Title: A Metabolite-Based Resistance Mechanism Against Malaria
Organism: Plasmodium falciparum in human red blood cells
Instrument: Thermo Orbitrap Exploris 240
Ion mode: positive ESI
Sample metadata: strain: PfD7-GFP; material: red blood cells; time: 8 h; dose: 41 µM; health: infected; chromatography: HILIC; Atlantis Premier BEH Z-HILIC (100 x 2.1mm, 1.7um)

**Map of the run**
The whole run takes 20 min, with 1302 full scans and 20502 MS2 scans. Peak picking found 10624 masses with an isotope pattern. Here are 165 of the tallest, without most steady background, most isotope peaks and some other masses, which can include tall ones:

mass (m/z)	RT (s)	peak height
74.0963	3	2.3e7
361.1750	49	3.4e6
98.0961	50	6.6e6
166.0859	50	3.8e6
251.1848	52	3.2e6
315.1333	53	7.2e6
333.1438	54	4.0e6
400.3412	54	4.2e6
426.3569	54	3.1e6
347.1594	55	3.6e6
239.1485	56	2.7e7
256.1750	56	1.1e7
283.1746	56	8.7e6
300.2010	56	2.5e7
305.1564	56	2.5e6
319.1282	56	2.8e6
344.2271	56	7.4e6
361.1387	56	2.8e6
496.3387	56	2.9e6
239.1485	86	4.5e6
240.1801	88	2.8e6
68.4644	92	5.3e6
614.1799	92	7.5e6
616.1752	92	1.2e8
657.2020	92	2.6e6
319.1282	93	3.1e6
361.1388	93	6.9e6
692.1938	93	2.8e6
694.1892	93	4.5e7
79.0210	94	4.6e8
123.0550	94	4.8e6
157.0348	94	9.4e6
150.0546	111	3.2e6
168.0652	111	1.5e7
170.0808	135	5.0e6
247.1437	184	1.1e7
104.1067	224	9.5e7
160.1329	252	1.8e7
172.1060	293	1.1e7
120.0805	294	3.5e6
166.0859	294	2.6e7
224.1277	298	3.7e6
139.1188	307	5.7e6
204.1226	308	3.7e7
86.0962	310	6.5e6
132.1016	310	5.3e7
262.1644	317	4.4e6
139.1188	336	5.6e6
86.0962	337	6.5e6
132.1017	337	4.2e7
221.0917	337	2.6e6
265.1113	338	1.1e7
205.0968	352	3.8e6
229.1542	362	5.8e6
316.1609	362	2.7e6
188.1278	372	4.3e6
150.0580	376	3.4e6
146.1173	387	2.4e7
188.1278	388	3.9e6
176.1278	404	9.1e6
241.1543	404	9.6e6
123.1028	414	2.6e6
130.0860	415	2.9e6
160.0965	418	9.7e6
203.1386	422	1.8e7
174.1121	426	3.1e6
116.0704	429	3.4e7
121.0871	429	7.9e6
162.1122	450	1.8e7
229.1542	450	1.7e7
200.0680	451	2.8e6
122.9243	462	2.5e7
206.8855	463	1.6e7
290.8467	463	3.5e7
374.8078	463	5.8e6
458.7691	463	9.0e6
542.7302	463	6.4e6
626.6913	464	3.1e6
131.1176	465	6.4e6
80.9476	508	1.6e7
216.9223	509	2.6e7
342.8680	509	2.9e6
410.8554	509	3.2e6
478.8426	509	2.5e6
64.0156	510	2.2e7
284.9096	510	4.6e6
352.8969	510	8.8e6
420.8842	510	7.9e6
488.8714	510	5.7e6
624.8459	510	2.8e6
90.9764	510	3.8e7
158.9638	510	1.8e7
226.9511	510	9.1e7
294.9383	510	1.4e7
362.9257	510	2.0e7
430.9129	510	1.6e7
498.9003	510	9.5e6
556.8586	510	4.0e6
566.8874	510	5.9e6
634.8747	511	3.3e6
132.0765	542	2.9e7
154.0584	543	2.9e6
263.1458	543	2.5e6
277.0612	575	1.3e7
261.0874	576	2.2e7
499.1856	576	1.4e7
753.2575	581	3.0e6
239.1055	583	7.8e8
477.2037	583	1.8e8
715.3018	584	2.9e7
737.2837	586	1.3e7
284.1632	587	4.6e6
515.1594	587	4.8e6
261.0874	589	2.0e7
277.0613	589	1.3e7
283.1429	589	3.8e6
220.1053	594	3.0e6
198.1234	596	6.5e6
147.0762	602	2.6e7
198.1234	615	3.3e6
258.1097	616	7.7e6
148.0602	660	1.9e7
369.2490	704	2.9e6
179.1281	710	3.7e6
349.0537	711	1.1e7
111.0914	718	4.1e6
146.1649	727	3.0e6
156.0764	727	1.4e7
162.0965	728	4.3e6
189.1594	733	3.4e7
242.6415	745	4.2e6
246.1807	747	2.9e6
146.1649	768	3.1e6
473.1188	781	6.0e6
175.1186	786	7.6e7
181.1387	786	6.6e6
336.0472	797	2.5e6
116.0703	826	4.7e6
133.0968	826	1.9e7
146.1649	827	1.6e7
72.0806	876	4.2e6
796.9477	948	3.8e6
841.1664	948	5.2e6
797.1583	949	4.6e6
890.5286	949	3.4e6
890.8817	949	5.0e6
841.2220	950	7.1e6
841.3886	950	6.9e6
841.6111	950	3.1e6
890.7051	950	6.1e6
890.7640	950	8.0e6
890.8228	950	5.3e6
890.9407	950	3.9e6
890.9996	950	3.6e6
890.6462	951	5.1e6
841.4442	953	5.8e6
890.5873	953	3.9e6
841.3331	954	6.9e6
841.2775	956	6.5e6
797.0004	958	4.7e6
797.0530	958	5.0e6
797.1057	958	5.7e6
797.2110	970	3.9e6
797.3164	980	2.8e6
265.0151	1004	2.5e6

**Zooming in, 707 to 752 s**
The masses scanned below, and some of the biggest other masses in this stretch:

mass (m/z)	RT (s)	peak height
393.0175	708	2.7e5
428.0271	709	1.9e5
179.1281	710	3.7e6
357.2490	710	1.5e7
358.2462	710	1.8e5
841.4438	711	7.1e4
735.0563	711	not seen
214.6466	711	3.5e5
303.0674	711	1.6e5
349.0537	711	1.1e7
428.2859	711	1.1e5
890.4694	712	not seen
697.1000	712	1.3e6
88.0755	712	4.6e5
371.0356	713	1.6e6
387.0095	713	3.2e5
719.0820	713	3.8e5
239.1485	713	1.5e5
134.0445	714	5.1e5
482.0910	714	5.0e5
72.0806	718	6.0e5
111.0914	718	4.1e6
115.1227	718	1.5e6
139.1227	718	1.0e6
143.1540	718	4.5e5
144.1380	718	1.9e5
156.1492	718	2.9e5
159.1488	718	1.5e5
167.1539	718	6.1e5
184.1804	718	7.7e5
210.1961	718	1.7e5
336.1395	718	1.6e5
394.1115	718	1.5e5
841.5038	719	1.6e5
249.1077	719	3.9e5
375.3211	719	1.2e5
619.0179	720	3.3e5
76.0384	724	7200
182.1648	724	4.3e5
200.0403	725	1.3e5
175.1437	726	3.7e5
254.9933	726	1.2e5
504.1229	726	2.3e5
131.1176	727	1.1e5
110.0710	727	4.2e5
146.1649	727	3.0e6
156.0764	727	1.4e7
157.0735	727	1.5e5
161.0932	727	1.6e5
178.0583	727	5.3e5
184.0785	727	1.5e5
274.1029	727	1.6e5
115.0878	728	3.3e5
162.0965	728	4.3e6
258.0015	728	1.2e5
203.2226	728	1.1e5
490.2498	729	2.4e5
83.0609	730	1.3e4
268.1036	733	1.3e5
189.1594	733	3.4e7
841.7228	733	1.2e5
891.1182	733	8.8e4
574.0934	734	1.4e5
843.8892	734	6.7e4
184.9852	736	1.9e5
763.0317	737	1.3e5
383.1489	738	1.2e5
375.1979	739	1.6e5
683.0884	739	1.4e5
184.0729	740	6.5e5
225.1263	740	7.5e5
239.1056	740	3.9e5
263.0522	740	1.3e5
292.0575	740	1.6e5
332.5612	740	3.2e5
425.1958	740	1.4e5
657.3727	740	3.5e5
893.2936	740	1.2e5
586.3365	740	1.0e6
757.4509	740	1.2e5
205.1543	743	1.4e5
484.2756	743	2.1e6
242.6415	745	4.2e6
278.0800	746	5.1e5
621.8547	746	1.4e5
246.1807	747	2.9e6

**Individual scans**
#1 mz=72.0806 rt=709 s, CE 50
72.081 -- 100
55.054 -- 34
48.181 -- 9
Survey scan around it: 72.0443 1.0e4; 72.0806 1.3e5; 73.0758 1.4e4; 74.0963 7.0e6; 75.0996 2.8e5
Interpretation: Ion formula C4H10N+; adduct and structure open. May be an in-source fragment. Estimated probability 0.98.
Peaks: 55.054: C4H7+; 72.081: C4H10N+ precursor

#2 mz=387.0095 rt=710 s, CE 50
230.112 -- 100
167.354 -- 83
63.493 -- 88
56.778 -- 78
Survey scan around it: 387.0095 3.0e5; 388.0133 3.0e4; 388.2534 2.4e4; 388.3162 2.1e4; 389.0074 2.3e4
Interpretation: Ion formula C10H13KN4O8P+; adduct and structure open. This ion alone may not settle the call. Much of the strong signal is not assigned to this ion.

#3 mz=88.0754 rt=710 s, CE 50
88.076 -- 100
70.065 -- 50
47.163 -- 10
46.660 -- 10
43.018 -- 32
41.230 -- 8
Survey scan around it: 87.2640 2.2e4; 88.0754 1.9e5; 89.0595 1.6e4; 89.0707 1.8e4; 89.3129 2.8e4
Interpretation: Ion formula C4H10NO+; adduct and structure open. May be an in-source fragment. Estimated probability 1.00.
Peaks: 43.018: C2H3O+; 70.065: C4H8N+; 88.076: C4H10NO+ precursor

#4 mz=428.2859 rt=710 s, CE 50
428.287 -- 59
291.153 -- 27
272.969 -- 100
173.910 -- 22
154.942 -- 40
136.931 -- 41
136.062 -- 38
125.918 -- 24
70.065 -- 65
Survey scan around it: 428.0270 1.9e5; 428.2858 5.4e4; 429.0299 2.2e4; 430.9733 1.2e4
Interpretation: By mass alone: 136.062 C5H6N5+, 70.065 C4H8N+. Commonly read as 136.062 (protonated adenine), 70.065 (proline immonium), though other structures fit. The spectrum may be mixed.

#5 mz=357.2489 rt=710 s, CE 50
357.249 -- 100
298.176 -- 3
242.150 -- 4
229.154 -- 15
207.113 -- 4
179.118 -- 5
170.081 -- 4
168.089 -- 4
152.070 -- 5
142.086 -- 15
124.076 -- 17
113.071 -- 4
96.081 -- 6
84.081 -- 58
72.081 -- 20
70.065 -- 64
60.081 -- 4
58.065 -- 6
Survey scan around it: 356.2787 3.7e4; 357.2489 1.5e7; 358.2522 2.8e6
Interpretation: C17H33N4O4+; most likely C17H32N4O4 as [M+H]+. No structure assigned. This spectrum alone may not be enough to confirm it. Estimated probability 0.70.
Peaks: 58.065: C3H8N+; 60.081: C3H10N+; 70.065: C4H8N+; 72.081: C4H10N+; 84.081: C5H10N+; 96.081: C6H10N+; 113.071: C5H9N2O+; 124.076: C7H10NO+; 142.086: C7H12NO2+; 152.070: C8H10NO2+; 170.081: C8H12NO3+; 179.118: C10H15N2O+; 229.154: C11H21N2O3+; 242.150: C11H20N3O3+; 298.176: C14H24N3O4+; 357.249: C17H33N4O4+ precursor

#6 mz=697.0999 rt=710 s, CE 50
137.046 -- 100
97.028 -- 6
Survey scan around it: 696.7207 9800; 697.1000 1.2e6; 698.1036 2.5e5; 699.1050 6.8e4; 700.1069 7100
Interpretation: Ion formula C20H27N8O16P2+; adduct and structure open. Estimated probability 0.99. Likely class: Purine nucleotides.
Peaks: 97.028: C5H5O2+; 137.046: C5H5N4O+

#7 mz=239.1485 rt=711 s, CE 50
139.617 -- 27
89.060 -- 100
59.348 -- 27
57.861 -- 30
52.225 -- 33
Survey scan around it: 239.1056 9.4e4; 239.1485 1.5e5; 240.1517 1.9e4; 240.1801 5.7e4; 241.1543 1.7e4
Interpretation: Ion formula C10H23O6+; adduct and structure open. This scan alone may not settle the call.

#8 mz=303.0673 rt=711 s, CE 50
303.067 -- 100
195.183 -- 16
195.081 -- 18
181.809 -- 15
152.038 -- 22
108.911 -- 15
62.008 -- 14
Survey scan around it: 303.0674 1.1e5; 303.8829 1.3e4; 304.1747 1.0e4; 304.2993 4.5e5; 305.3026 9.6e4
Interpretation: Best ion formula, uncertain: C8H19N2O6S2+.

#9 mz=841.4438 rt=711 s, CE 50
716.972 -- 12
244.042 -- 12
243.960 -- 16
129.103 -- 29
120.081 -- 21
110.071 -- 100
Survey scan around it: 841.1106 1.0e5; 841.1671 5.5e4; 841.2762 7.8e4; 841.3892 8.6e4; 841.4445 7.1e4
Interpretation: By mass alone: 120.081 C8H10N+, 110.071 C5H8N3+. Commonly read as 120.081 (phenylalanine immonium), 110.071 (histidine immonium), though other structures fit. The spectrum may be mixed.

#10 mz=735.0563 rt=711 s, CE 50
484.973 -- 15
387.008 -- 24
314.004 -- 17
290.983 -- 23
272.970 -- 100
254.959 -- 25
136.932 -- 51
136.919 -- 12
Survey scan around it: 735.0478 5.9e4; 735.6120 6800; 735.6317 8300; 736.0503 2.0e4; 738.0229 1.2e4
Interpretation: Best ion formula, uncertain: C20H26KN8O16P2+. This ion alone may not settle the call. Estimated probability 0.87.

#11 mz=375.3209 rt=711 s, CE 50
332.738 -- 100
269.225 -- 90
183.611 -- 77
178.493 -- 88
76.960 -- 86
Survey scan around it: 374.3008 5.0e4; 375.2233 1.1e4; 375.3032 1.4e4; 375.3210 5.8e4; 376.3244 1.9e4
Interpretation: Best ion formula, uncertain: C20H43N2O4+. This scan alone may not settle the call. Much of the strong signal is not assigned to this ion.

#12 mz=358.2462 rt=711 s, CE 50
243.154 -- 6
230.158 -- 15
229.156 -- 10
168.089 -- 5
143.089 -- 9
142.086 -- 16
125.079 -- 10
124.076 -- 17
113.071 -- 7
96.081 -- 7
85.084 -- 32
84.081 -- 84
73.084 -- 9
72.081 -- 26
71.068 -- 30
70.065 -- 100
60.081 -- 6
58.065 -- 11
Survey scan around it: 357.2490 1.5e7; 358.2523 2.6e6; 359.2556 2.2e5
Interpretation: By mass alone: 142.086 C7H12NO2+, 124.076 C7H10NO+, 113.071 C5H9N2O+, 96.081 C6H10N+, 84.081 C5H10N+, 72.081 C4H10N+, 70.065 C4H8N+, 60.081 C3H10N+, 58.065 C3H8N+. Commonly read as 84.081 (lysine or pipecolate immonium), 70.065 (proline immonium), though other structures fit. The spectrum may be mixed.

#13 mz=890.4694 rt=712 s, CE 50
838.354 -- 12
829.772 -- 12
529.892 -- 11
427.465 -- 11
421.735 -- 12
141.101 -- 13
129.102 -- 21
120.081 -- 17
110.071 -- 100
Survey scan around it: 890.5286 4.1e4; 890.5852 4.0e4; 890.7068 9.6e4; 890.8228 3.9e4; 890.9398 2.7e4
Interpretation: By mass alone: 129.102 C6H13N2O+, 120.081 C8H10N+, 110.071 C5H8N3+. Commonly read as 120.081 (phenylalanine immonium), 110.071 (histidine immonium), though other structures fit.

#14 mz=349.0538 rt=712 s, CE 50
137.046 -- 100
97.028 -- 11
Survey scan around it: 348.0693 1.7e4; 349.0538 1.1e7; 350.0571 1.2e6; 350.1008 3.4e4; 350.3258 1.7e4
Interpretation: Comes out with scan 2, and together they fit one molecule, C10H13N4O8P, as [M+K]+ there and [M+H]+ here. Putatively Inosine-5'-monophosphate (C10H13N4O8P, [M+H]+): O=P(O)(O)OCC1OC(n2cnc3c(O)ncnc32)C(O)C1O Stereochemistry is not determined.
Peaks: 97.028: C5H5O2+; 137.046: C5H5N4O+ (*n1cnc2c(O)ncnc21)

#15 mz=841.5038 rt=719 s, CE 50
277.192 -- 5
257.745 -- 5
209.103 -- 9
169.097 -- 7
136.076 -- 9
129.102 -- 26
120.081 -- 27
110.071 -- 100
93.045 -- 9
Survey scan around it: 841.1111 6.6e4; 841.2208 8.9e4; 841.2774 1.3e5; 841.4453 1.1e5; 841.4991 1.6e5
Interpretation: By mass alone: 169.097 C8H13N2O2+, 136.076 C8H10NO+, 129.102 C6H13N2O+, 120.081 C8H10N+, 110.071 C5H8N3+, 93.045 C5H5N2+. Commonly read as 120.081 (phenylalanine immonium), 110.071 (histidine immonium), though other structures fit. The spectrum may be mixed.

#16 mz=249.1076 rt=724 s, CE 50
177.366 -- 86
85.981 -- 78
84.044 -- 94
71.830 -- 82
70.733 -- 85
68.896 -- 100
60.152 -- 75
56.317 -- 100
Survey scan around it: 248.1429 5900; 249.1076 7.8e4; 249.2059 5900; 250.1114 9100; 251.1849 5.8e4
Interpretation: Best ion formula, uncertain: C9H17N2O6+. This scan alone may not settle the call. Much of the strong signal is not assigned to this ion.

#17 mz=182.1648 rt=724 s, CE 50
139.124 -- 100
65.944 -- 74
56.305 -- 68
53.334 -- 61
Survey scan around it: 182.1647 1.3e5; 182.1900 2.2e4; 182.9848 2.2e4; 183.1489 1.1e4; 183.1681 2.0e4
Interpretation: Ion formula C10H20N3+; adduct and structure open. This scan alone may not settle the call. Much of the strong signal is not assigned to this ion.

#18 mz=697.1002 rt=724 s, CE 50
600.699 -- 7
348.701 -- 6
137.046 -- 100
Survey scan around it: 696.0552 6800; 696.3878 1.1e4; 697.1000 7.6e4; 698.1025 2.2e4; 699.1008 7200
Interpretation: This mass peaks at the same time as that of scan 14, and together they fit one molecule, C10H13N4O8P, as [M+H]+ there and [2M+H]+ here. So this ion is probably C20H27N8O16P2+.
Peaks: 137.046: C5H5N4O+

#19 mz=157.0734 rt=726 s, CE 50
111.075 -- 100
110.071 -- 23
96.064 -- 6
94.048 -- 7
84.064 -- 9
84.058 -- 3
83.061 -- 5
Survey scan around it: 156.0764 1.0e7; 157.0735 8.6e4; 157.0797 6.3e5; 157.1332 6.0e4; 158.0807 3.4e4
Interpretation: By mass alone: 110.071 C5H8N3+, 83.061 C4H7N2+. Commonly read as 110.071 (histidine immonium), though other structures fit. The spectrum may be mixed.

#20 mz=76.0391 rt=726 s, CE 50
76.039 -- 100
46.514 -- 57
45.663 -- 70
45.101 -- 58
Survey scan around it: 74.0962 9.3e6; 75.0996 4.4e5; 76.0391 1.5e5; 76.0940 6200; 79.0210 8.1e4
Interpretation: Best ion formula, uncertain: C2H6NO2+. This scan alone may not settle the call. Much of the strong signal is not assigned to this ion.

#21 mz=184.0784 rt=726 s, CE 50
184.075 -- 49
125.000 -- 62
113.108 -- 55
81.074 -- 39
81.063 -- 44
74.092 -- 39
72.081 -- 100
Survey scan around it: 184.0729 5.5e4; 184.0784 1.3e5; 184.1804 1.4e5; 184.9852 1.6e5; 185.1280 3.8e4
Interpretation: Best ion formula, uncertain: C9H14NOS+. This scan alone may not settle the call. Much of the strong signal is not assigned to this ion. The spectrum may be mixed.

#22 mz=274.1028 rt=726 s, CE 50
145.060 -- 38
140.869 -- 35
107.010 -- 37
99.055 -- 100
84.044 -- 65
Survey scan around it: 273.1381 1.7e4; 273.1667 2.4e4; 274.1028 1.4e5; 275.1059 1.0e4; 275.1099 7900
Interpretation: Best ion formula, uncertain: C10H16N3O6+. Estimated probability 0.61.
Peaks: 84.044: C4H6NO+; 99.055: C4H7N2O+; 145.060: C5H9N2O3+
Possible structures for C10H15N3O6 [M+H]+ (probability): O=NN1CCCC1C(=O)NC(CCC(=O)O)C(=O)O: 0.15; not listed: 0.85

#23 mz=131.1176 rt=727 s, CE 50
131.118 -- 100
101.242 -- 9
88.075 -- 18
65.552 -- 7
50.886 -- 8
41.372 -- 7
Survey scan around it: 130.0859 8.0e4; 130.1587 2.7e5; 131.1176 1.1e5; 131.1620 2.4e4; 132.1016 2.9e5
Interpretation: Ion formula C6H15N2O+; adduct and structure open. This scan alone may not settle the call.

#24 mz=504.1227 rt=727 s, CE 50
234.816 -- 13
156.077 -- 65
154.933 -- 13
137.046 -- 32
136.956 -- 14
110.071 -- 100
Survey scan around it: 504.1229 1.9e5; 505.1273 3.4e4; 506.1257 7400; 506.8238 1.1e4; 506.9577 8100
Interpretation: By mass alone: 137.046 C5H5N4O+, 110.071 C5H8N3+. Commonly read as 110.071 (histidine immonium), though other structures fit.

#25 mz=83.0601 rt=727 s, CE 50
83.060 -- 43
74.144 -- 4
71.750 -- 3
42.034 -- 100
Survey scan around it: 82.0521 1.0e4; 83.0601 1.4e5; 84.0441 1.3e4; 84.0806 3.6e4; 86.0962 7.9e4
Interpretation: Ion formula C4H7N2+; adduct and structure open. This scan alone may not settle the call. Estimated probability 0.97.
Peaks: 42.034: C2H4N+; 83.060: C4H7N2+ precursor

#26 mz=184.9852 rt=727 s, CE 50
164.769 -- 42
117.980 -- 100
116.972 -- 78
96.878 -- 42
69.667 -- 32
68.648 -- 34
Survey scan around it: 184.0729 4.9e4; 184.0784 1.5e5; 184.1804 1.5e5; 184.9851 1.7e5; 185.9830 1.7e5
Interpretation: Reads as inorganic or metal-containing ion. This scan alone may not settle the call. Estimated probability 0.78.

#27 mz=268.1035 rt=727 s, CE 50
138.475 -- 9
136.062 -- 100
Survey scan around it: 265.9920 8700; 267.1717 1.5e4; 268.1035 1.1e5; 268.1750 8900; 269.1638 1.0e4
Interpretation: Ion formula C10H14N5O4+; adduct and structure open. This scan alone may not settle the call. Estimated probability 0.97.
Peaks: 136.062: C5H6N5+
Possible structures for C10H13N5O4 [M+H]+ (probability): 2-(hydroxymethyl)-5-(2-imino-1H-purin-9-yl)oxolane-3,4-diol, N=c1nc2c(c[nH]1)ncn2C1OC(CO)C(O)C1O: 0.14; 2-(6-aminopurin-9-yl)oxane-3,4,5-triol, Nc1ncnc2c1ncn2C1OCC(O)C(O)C1O: 0.04; Adenosine, Nc1ncnc2c1ncn2C1OC(CO)C(O)C1O: 0.04; not listed: 0.78

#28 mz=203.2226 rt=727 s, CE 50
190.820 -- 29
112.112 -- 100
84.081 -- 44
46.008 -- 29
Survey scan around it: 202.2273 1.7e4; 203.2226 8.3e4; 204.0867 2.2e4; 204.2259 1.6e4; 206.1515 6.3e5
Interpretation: Best ion formula, uncertain: C10H27N4+. Much of the strong signal is not assigned to this ion.

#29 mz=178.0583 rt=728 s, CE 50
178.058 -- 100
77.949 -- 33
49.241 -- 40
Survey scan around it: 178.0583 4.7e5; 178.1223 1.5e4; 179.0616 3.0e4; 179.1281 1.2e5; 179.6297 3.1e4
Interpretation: Ion formula C6H9N3NaO2+; adduct and structure open. This ion alone may not settle the call.

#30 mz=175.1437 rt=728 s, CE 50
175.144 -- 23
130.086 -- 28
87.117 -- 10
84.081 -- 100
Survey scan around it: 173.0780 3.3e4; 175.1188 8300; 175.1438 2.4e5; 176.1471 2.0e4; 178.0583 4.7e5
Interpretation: C8H19N2O2+; most likely C8H18N2O2 as [M+H]+. No structure assigned. Estimated probability 0.72. Likely class: Carboxylic acids and derivatives.
Peaks: 84.081: C5H10N+; 87.117: C6H15+; 130.086: C6H12NO2+; 175.144: C8H19N2O2+ precursor

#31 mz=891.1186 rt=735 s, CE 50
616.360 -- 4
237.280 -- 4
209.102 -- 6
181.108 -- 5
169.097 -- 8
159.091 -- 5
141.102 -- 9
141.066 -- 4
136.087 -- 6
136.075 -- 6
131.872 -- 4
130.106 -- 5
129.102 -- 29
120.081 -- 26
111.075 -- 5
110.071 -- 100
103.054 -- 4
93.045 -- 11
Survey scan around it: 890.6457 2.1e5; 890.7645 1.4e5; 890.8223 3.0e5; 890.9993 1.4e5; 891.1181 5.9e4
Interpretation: By mass alone: 169.097 C8H13N2O2+, 141.102 C7H13N2O+, 136.087 C7H10N3+, 136.075 C8H10NO+, 129.102 C6H13N2O+, 120.081 C8H10N+, 110.071 C5H8N3+, 93.045 C5H5N2+. Commonly read as 120.081 (phenylalanine immonium), 110.071 (histidine immonium), though other structures fit. The spectrum may be mixed.

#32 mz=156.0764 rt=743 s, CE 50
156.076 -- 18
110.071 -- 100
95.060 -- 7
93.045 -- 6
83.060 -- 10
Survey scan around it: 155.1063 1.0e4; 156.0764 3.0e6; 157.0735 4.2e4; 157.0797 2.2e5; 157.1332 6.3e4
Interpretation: This mass peaks at the same time as that of scan 29, and together they fit one molecule, C6H9N3O2, as [M+Na]+ there and [M+H]+ here. Neutral formula C6H9N3O2 ([M+H]+); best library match histidine, SMILES NC(Cc1cnc[nH]1)C(=O)O.
Peaks: 83.060: C4H7N2+ (*Cc1cnc[nH]1); 93.045: C5H5N2+; 95.060: C5H7N2+; 110.071: C5H8N3+ histidine immonium; 156.076: C6H10N3O2+ precursor

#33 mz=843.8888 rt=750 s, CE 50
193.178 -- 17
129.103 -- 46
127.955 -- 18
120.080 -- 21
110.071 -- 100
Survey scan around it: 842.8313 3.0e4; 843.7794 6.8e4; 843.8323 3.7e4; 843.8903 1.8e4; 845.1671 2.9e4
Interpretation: By mass alone: 120.080 C8H10N+, 110.071 C5H8N3+. Commonly read as 120.080 (phenylalanine immonium), 110.071 (histidine immonium), though other structures fit. The spectrum may be mixed.

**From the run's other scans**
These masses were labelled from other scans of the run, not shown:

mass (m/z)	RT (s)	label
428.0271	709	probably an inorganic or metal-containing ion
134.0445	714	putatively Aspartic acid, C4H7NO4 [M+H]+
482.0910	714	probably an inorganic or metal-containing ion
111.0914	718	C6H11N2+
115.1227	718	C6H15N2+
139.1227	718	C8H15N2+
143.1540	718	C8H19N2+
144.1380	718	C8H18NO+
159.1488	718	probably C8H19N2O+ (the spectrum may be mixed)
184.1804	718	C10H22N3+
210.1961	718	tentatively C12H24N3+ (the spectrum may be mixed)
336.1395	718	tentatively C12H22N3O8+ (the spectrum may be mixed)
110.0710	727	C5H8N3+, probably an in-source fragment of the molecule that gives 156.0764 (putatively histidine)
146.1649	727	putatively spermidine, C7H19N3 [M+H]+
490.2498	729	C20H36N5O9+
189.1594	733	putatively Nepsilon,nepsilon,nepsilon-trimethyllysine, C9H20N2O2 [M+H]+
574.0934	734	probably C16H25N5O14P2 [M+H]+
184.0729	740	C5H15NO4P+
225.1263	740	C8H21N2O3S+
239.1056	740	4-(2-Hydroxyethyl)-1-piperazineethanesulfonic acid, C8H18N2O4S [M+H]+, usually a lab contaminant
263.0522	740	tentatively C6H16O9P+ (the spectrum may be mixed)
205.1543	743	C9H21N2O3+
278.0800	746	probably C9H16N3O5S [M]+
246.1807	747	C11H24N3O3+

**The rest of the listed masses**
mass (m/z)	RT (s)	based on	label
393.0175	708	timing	probably [M+2Na-H]+ of the molecule that gives 349.0537 (putatively Inosine-5'-monophosphate)
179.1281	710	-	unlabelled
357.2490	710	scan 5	probably C17H32N4O4 [M+H]+
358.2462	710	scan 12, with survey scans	probably an isotope peak of 357.2490
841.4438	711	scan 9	unlabelled
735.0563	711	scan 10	tentatively C20H26KN8O16P2+ (not in the survey scan, so doubtful)
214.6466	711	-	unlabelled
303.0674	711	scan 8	tentatively C8H19N2O6S2+
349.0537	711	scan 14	putatively Inosine-5'-monophosphate, C10H13N4O8P [M+H]+
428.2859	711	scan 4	unlabelled
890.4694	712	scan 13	unlabelled
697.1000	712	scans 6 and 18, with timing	probably [2M+H]+ of the molecule that gives 349.0537 (putatively Inosine-5'-monophosphate)
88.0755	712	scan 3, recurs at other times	C4H10NO+ (perhaps background, or a peak's tail)
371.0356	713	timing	probably [M+Na]+ of the molecule that gives 349.0537 (putatively Inosine-5'-monophosphate)
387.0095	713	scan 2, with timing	probably [M+K]+ of the molecule that gives 349.0537 (putatively Inosine-5'-monophosphate)
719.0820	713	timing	probably [2M+Na]+ of the molecule that gives 349.0537 (putatively Inosine-5'-monophosphate)
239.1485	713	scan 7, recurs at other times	probably C10H23O6+ (perhaps background, or a peak's tail)
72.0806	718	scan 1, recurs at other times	probably C4H10N+ (perhaps background, or a peak's tail)
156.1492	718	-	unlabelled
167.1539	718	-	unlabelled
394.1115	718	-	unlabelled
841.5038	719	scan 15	unlabelled
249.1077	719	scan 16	tentatively C9H17N2O6+ (the spectrum may be mixed)
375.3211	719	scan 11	tentatively C20H43N2O4+ (the spectrum may be mixed)
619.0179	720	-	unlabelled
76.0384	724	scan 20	tentatively C2H6NO2+ (the spectrum may be mixed)
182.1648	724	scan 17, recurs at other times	probably C10H20N3+ (the spectrum may be mixed) (perhaps background, or a peak's tail)
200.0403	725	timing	probably [M+2Na-H]+ of the molecule that gives 156.0764 (putatively histidine)
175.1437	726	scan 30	probably C8H18N2O2 [M+H]+
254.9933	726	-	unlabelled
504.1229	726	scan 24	unlabelled
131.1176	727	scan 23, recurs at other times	probably C6H15N2O+ (perhaps background, or a peak's tail)
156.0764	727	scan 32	putatively histidine, C6H9N3O2 [M+H]+
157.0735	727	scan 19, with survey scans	probably an isotope peak of 156.0764
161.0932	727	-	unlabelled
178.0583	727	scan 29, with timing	probably [M+Na]+ of the molecule that gives 156.0764 (putatively histidine)
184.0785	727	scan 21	tentatively C9H14NOS+ (the spectrum may be mixed)
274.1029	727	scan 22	tentatively C10H16N3O6+
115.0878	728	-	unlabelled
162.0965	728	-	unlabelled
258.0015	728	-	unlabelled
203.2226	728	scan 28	tentatively C10H27N4+ (the spectrum may be mixed)
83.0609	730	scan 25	probably C4H7N2+
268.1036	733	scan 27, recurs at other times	probably C10H14N5O4+ (perhaps background, or a peak's tail)
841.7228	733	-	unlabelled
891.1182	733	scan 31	unlabelled
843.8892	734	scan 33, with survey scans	probably an isotope peak of 843.5554
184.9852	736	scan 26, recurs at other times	probably an inorganic or metal-containing ion (perhaps background, or a peak's tail)
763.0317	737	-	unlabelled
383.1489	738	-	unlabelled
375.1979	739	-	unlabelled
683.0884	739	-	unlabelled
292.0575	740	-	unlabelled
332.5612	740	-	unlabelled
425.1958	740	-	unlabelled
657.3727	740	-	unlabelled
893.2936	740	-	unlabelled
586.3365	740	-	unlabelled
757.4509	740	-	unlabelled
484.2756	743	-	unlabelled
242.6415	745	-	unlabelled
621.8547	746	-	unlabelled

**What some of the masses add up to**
- At 711 s, 6 masses probably come from one molecule, putatively Inosine-5'-monophosphate (C10H13N4O8P): 349.0537 [M+H]+, 371.0356 [M+Na]+, 387.0095 [M+K]+, 393.0175 [M+2Na-H]+, 697.1000 [2M+H]+ and 719.0820 [2M+Na]+.
- At 727 s, 4 masses probably come from one molecule, putatively histidine (C6H9N3O2): 156.0764 [M+H]+, 178.0583 [M+Na]+, 200.0403 [M+2Na-H]+ and 110.0710 fragment.